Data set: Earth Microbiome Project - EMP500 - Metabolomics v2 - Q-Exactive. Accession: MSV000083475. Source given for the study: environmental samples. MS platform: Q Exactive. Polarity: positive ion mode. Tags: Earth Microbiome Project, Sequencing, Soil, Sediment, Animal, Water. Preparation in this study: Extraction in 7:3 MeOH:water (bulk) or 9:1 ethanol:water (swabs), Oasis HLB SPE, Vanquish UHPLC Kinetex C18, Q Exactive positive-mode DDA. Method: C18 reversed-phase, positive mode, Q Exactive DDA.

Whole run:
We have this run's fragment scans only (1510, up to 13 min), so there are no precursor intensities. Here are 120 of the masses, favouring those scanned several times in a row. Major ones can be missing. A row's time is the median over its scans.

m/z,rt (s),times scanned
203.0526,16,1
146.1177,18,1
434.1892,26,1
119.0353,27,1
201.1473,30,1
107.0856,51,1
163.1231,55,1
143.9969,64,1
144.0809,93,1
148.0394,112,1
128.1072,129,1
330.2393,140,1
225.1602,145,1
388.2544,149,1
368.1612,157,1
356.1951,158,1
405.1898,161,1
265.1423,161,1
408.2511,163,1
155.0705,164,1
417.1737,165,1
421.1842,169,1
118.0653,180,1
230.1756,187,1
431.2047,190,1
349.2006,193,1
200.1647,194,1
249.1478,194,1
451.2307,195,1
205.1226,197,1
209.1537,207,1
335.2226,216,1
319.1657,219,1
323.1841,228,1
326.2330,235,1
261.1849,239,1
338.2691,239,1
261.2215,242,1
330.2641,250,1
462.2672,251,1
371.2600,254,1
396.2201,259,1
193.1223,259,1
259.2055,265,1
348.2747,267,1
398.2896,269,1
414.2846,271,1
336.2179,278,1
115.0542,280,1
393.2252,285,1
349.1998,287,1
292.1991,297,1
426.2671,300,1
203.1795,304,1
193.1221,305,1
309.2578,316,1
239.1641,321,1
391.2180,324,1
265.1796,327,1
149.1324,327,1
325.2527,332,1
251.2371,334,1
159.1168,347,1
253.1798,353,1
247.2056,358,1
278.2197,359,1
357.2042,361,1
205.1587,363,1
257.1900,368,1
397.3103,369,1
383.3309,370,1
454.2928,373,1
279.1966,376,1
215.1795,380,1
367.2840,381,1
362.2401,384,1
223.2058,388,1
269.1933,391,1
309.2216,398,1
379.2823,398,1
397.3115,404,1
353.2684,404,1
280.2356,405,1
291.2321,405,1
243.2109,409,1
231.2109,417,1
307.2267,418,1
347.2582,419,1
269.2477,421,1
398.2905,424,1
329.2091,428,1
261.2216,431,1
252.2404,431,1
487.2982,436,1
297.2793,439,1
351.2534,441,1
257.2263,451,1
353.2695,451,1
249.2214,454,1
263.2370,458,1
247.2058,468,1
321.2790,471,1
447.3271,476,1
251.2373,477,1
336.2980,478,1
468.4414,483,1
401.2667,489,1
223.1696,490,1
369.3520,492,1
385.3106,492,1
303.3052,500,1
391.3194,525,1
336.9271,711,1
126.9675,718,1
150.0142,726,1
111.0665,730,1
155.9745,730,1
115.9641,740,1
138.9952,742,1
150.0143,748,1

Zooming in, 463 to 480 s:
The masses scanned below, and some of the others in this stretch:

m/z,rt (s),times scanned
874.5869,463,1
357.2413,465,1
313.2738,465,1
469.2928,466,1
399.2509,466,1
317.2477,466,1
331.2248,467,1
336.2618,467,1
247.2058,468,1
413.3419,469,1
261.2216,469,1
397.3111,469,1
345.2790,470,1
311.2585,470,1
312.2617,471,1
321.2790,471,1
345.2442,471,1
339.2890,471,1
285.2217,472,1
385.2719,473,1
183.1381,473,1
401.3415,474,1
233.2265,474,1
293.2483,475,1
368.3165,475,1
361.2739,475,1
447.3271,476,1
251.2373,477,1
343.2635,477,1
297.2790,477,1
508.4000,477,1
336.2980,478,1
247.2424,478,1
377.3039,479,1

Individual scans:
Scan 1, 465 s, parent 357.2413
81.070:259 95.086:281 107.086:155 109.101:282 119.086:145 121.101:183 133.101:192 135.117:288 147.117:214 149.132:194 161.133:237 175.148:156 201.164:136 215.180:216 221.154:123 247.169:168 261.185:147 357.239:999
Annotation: Small ions: 161.133 C12H17+, 149.132 C11H17+, 119.086 C9H11+, 109.101 C8H13+, 107.086 C8H11+, 95.086 C7H11+, 81.070 C6H9+. Tentative formulas, best first: C23H33O3+ 0.48. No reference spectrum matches.

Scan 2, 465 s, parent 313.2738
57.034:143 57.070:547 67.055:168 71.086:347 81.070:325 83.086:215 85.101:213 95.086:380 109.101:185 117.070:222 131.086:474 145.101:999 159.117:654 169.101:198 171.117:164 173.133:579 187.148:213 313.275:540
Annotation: Ion formula C19H37O3+; adduct and structure open.
Annotated peaks: 313.275 C19H37O3+ (precursor); 117.070 C9H9+; 109.101 C8H13+; 95.086 C7H11+; 85.101 C6H13+; 83.086 C6H11+; 81.070 C6H9+; 71.086 C5H11+; 67.055 C5H7+; 57.070 C4H9+; 57.034 C3H5O+

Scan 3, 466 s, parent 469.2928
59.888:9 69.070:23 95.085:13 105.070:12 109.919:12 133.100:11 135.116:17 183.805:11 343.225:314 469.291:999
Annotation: Ion formula probably C27H42NaO5+.
Annotated peaks: 469.291 C27H42NaO5+ (precursor); 343.225 C20H32NaO3+; 95.085 C7H11+; 69.070 C5H9+

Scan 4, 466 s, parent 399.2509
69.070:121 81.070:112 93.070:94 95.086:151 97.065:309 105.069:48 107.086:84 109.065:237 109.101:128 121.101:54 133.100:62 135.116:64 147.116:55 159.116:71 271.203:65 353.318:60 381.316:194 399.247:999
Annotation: Small ions: 109.101 C8H13+, 109.065 C7H9O+, 107.086 C8H11+, 105.069 C8H9+, 97.065 C6H9O+, 95.086 C7H11+, 93.070 C7H9+, 81.070 C6H9+, 69.070 C5H9+. No formula scored well. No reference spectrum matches.

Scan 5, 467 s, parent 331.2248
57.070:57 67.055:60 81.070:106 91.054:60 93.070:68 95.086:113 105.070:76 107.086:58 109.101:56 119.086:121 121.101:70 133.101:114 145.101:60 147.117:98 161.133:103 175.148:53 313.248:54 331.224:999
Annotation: Ion formula C19H32NaO3+; adduct and structure open. Another ion of the same compound would help confirm this.
Annotated peaks: 331.224 C19H32NaO3+ (precursor); 175.148 C13H19+; 161.133 C12H17+; 119.086 C9H11+; 109.101 C8H13+; 107.086 C8H11+; 105.070 C8H9+; 95.086 C7H11+; 93.070 C7H9+; 91.054 C7H7+; 81.070 C6H9+; 67.055 C5H7+; 57.070 C4H9+

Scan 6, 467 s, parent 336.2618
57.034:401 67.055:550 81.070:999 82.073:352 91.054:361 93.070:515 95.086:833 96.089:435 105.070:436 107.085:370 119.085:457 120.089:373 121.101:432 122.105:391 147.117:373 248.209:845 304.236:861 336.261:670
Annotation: Ion C21H35O3+, likely [M+H]+ of C21H34O3; structure open. The selected precursor is its M+1 isotope peak.

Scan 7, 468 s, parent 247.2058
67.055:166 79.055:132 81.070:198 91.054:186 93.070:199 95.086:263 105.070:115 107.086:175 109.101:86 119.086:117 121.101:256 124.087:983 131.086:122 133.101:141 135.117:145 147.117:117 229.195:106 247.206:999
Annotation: Ion formula C17H27O+; adduct and structure open.
Annotated peaks: 247.206 C17H27O+ (precursor); 229.195 C17H25+ (H2O lost); 119.086 C9H11+; 109.101 C8H13+; 107.086 C8H11+; 105.070 C8H9+; 95.086 C7H11+; 93.070 C7H9+; 91.054 C7H7+; 81.070 C6H9+; 79.055 C6H7+; 67.055 C5H7+

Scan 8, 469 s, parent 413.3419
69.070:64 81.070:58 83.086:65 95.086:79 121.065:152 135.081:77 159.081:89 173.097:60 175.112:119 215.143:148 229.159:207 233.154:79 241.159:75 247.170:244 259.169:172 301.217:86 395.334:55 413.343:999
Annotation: Ion formula C28H45O2+; adduct and structure open.
Annotated peaks: 413.343 C28H45O2+ (precursor); 301.217 C20H29O2+; 259.169 C17H23O2+; 247.170 C16H23O2+; 241.159 C17H21O+; 233.154 C15H21O2+; 229.159 C16H21O+; 215.143 C15H19O+; 175.112 C12H15O+; 173.097 C12H13O+; 159.081 C11H11O+; 135.081 C9H11O+; 121.065 C8H9O+; 95.086 C7H11+; 83.086 C6H11+; 81.070 C6H9+; 69.070 C5H9+

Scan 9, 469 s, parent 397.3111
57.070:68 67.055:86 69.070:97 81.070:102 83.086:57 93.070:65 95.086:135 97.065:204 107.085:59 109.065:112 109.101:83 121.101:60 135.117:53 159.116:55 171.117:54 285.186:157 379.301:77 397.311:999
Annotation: Ion formula probably C27H41O2+. Likely class: Steroids and steroid derivatives.
Annotated peaks: 397.311 C27H41O2+ (precursor); 379.301 C27H39O+ (H2O lost); 171.117 C13H15+; 109.101 C8H13+; 109.065 C7H9O+; 107.085 C8H11+; 97.065 C6H9O+; 95.086 C7H11+; 93.070 C7H9+; 83.086 C6H11+; 81.070 C6H9+; 69.070 C5H9+; 67.055 C5H7+; 57.070 C4H9+

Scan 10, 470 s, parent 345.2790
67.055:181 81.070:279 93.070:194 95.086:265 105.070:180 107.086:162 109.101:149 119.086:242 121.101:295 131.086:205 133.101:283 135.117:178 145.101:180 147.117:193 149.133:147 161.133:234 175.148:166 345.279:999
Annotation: Tentatively the lipid FA 22:4;O methyl ester (C23H38O3, [M+H-H2O]+).
Annotated peaks: 345.279 C23H37O2+ (precursor); 175.148 C13H19+; 161.133 C12H17+; 149.133 C11H17+; 119.086 C9H11+; 109.101 C8H13+; 107.086 C8H11+; 105.070 C8H9+; 95.086 C7H11+; 93.070 C7H9+; 81.070 C6H9+; 67.055 C5H7+

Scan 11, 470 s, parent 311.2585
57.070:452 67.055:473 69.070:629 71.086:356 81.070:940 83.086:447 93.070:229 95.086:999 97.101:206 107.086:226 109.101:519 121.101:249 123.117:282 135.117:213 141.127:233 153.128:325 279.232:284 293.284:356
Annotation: Ion formula C19H35O3+; adduct and structure open. Likely class: Fatty Acyls.
Annotated peaks: 279.232 C18H31O2+ (CH4O lost); 153.128 C10H17O+; 141.127 C9H17O+; 123.117 C9H15+; 109.101 C8H13+; 107.086 C8H11+; 97.101 C7H13+; 95.086 C7H11+; 93.070 C7H9+; 83.086 C6H11+; 81.070 C6H9+; 71.086 C5H11+; 69.070 C5H9+; 67.055 C5H7+; 57.070 C4H9+

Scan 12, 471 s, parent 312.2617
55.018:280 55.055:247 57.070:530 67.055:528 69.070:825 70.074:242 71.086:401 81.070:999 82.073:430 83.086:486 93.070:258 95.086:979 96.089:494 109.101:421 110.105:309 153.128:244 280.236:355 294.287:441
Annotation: Tentatively the lipid FA 18:2;O methyl ester (C19H34O3, [M+H]+). The selected precursor is its M+1 isotope peak.

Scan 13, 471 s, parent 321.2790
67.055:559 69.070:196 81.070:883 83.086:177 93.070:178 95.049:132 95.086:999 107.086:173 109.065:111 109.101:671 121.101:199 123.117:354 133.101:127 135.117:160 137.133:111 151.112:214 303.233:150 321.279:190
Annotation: Level 3: related to FA 18:3 methyl ester, with +C2H4 (+28.0313 Da). Formula C21H36O2, [M+H]+. Reads as C2H4 more (chain two carbons longer, or two methyls). The scaffold is a hypothesis.
Annotated peaks: 321.279 C21H37O2+ (precursor); 151.112 C10H15O+; 137.133 C10H17+; 123.117 C9H15+; 109.101 C8H13+; 107.086 C8H11+; 95.086 C7H11+; 95.049 C6H7O+; 93.070 C7H9+; 83.086 C6H11+; 81.070 C6H9+; 69.070 C5H9+; 67.055 C5H7+

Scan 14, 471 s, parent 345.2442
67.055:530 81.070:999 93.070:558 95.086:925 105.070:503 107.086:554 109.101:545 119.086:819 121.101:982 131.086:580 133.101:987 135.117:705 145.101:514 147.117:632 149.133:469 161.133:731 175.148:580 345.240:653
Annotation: Ion formula probably C22H33O3+.
Annotated peaks: 345.240 C22H33O3+ (precursor); 175.148 C13H19+; 161.133 C12H17+; 149.133 C11H17+; 119.086 C9H11+; 109.101 C8H13+; 107.086 C8H11+; 105.070 C8H9+; 95.086 C7H11+; 93.070 C7H9+; 81.070 C6H9+; 67.055 C5H7+

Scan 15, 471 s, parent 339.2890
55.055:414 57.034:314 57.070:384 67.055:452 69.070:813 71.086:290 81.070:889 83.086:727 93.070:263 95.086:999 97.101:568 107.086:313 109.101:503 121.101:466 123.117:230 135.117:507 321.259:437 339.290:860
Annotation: Ion C21H39O3+, likely [M+H-H2O]+ of C21H40O4; structure open. Likely class: Glycerolipids.
Annotated peaks: 339.290 C21H39O3+ (precursor); 123.117 C9H15+; 109.101 C8H13+; 107.086 C8H11+; 97.101 C7H13+; 95.086 C7H11+; 93.070 C7H9+; 83.086 C6H11+; 81.070 C6H9+; 71.086 C5H11+; 69.070 C5H9+; 67.055 C5H7+; 57.070 C4H9+; 57.034 C3H5O+; 55.055 C4H7+

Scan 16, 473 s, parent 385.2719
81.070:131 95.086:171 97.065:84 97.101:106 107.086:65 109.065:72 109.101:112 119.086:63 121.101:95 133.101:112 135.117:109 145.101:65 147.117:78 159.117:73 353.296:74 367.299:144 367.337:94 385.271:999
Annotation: Small ions: 119.086 C9H11+, 109.101 C8H13+, 109.065 C7H9O+, 107.086 C8H11+, 97.101 C7H13+, 97.065 C6H9O+, 95.086 C7H11+, 81.070 C6H9+. No formula scored well. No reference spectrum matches.

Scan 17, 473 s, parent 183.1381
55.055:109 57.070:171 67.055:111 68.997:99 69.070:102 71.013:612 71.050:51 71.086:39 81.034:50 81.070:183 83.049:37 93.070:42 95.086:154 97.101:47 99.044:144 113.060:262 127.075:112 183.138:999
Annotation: Ion formula C11H19O2+; adduct and structure open.
Annotated peaks: 183.138 C11H19O2+ (precursor); 127.075 C7H11O2+ (C4H8 lost); 113.060 C6H9O2+ (C5H10 lost); 99.044 C5H7O2+ (C6H12 lost); 97.101 C7H13+ (C4H6O2 lost); 95.086 C7H11+ (C4H8O2 lost); 93.070 C7H9+ (C4H10O2 lost); 83.049 C5H7O+; 81.070 C6H9+; 81.034 C5H5O+; 71.086 C5H11+; 71.050 C4H7O+; 71.013 C3H3O2+; 69.070 C5H9+; 68.997 C3HO2+; 67.055 C5H7+; 57.070 C4H9+; 55.055 C4H7+

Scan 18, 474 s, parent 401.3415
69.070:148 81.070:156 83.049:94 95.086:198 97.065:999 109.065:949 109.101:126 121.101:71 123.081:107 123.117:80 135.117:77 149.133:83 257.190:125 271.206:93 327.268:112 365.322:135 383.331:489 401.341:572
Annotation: Ion C27H45O2+, likely [M+H]+ of C27H44O2; structure open. Likely class: Steroids and steroid derivatives.
Candidates for C27H44O2 [M+H]+, with the chance of each: CC(C)CC(O)CC(C)C1CCC2C3CCC4=CC(=O)CCC4(C)C3CCC12C 0.23; 3-oxocholest-4-en-26-ol, CC(CO)CCCC(C)C1CCC2C3CCC4=CC(=O)CCC4(C)C3CCC12C 0.08; CC(CCCC(C)(C)O)C1CCC2C3CC=C4CC(=O)CCC4(C)C3CCC12C 0.03; other 0.66
Annotated peaks: 401.341 C27H45O2+ (precursor); 383.331 C27H43O+ (H2O lost); 365.322 C27H41+ (2 H2O lost); 327.268 C23H35O+ (C4H10O lost); 271.206 C19H27O+; 257.190 C18H25O+; 149.133 C11H17+; 123.117 C9H15+; 123.081 C8H11O+; 109.101 C8H13+; 109.065 C7H9O+; 97.065 C6H9O+; 95.086 C7H11+; 83.049 C5H7O+; 81.070 C6H9+; 69.070 C5H9+

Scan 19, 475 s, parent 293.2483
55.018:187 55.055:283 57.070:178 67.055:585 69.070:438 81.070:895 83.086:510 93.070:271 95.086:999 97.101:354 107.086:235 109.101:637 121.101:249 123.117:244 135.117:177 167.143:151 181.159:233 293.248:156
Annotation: Tentatively the lipid FA 18:3 methyl ester (C19H32O2, [M+H]+).
Annotated peaks: 293.248 C19H33O2+ (precursor); 181.159 C12H21O+; 167.143 C11H19O+; 123.117 C9H15+; 109.101 C8H13+; 107.086 C8H11+; 97.101 C7H13+; 95.086 C7H11+; 93.070 C7H9+; 83.086 C6H11+; 81.070 C6H9+; 69.070 C5H9+; 67.055 C5H7+; 57.070 C4H9+; 55.055 C4H7+; 55.018 C3H3O+

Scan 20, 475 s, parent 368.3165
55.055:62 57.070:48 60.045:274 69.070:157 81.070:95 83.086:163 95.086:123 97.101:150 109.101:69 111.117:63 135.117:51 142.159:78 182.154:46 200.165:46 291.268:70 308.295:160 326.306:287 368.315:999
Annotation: Ion formula probably C22H42NO3+.
Annotated peaks: 368.315 C22H42NO3+ (precursor); 326.306 C20H40NO2+ (C2H2O lost); 308.295 C20H38NO+ (C2H4O2 lost); 291.268 C20H35O+ (C2H7NO2 lost); 200.165 C11H22NO2+; 182.154 C11H20NO+; 142.159 C9H20N+; 111.117 C8H15+; 109.101 C8H13+; 97.101 C7H13+; 95.086 C7H11+; 83.086 C6H11+; 81.070 C6H9+; 69.070 C5H9+; 60.045 C2H6NO+; 57.070 C4H9+; 55.055 C4H7+

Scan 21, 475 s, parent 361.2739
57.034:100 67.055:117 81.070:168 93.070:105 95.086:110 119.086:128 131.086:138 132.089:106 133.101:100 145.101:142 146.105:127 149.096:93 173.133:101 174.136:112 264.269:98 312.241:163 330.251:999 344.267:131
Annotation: Ion C23H37O3+, likely [M+H]+ of C23H36O3; structure open. Much of the strong signal is not assigned to this ion.

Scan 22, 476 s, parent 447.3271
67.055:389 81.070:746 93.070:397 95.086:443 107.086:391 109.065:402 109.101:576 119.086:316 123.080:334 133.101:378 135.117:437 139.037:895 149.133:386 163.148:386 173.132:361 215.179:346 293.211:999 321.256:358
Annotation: Ion formula probably C31H43O2+. A better scan would help confirm this.
Candidates for C31H42O2 [M+H]+, with the chance of each: CC(=CCCC(C)=CCC1=C(C)C(=O)c2ccccc2C1=O)CCC=C(C)CCCC(C)C (in silico) 0.10; CC(C)=CCCC(C)=CCCC(C)=CCCC1(C)CCc2c(C)c(O)c3ccccc3c2O1 0.03; other 0.87
Annotated peaks: 215.179 C16H23+; 173.132 C13H17+; 163.148 C12H19+; 149.133 C11H17+; 123.080 C8H11O+; 119.086 C9H11+; 109.101 C8H13+; 109.065 C7H9O+; 107.086 C8H11+; 95.086 C7H11+; 93.070 C7H9+; 81.070 C6H9+; 67.055 C5H7+

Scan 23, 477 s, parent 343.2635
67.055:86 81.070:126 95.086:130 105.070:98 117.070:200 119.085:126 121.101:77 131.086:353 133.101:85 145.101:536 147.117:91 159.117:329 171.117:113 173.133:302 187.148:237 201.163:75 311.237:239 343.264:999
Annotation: Comes out with scan 21, and together they fit one molecule, C23H36O3, as [M+H]+ there and [M+H-H2O]+ here. So this ion is probably C23H35O2+.
Annotated peaks: 343.264 C23H35O2+ (precursor); 311.237 C22H31O+ (CH4O lost); 201.163 C15H21+; 187.148 C14H19+; 173.133 C13H17+; 171.117 C13H15+; 119.085 C9H11+; 117.070 C9H9+; 105.070 C8H9+; 95.086 C7H11+; 81.070 C6H9+; 67.055 C5H7+

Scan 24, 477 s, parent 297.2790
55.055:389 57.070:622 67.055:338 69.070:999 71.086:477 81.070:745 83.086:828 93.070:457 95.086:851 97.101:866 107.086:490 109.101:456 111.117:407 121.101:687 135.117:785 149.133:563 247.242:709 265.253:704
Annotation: Tentatively the lipid FA 18:1 methyl ester (C19H36O2, [M+H]+).
Annotated peaks: 265.253 C18H33O+ (CH4O lost); 247.242 C18H31+; 149.133 C11H17+; 111.117 C8H15+; 109.101 C8H13+; 107.086 C8H11+; 97.101 C7H13+; 95.086 C7H11+; 93.070 C7H9+; 83.086 C6H11+; 81.070 C6H9+; 71.086 C5H11+; 69.070 C5H9+; 67.055 C5H7+; 57.070 C4H9+; 55.055 C4H7+

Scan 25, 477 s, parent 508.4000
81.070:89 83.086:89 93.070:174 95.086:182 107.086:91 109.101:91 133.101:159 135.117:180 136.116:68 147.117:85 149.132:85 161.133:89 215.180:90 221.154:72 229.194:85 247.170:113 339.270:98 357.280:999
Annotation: Ion C30H54NO5+, likely [M+NH4]+ of C30H50O5; structure open. Much of the strong signal is not assigned to this ion.

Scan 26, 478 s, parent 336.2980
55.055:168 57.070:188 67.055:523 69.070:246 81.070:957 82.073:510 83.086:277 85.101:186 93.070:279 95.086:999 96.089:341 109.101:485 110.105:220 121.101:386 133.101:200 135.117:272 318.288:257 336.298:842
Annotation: Ion formula probably C22H39O2+. The selected precursor is its M+1 isotope peak.

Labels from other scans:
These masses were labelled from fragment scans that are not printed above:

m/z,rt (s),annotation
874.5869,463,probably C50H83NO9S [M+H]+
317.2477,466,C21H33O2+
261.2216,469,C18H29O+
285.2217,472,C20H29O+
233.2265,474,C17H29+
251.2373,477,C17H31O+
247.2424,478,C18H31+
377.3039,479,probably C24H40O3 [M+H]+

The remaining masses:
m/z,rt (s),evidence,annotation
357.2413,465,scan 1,not assigned
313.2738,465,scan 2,C19H37O3+
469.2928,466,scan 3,tentatively C27H42NaO5+
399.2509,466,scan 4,not assigned
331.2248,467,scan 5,probably C19H32NaO3+
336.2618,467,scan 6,perhaps an isotope peak of C21H35O3+
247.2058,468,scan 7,C17H27O+
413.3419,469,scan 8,C28H45O2+
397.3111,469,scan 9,tentatively C27H41O2+
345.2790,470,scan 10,"tentatively FA 22:4;O methyl ester, C23H38O3 [M+H-H2O]+"
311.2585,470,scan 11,C19H35O3+
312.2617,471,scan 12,perhaps an isotope peak of C19H35O3+
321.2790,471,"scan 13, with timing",probably [M+H-2H2O]+ of the molecule that gives 339.2890 (C21H40O4)
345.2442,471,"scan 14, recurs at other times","tentatively C22H33O3+ (perhaps background, or a peak's tail)"
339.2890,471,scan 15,probably C21H40O4 [M+H-H2O]+
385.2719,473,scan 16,not assigned
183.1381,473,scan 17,C11H19O2+
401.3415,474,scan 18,probably C27H44O2 [M+H]+
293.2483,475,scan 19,"tentatively FA 18:3 methyl ester, C19H32O2 [M+H]+"
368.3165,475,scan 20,tentatively C22H42NO3+
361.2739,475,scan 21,probably C23H36O3 [M+H]+ (the spectrum may be mixed)
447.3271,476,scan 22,tentatively C31H43O2+
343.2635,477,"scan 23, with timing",probably [M+H-H2O]+ of the molecule that gives 361.2739 (C23H36O3)
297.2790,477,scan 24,"tentatively FA 18:1 methyl ester, C19H36O2 [M+H]+"
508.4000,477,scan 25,probably C30H50O5 [M+NH4]+ (the spectrum may be mixed)
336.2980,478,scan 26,perhaps an isotope peak of C22H39O2+

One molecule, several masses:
- At 471 s, 2 masses probably come from one molecule, C21H40O4: 339.2890 [M+H-H2O]+ and 321.2790 [M+H-2H2O]+.
- At 475 s, 2 masses probably come from one molecule, C23H36O3: 361.2739 [M+H]+ and 343.2635 [M+H-H2O]+.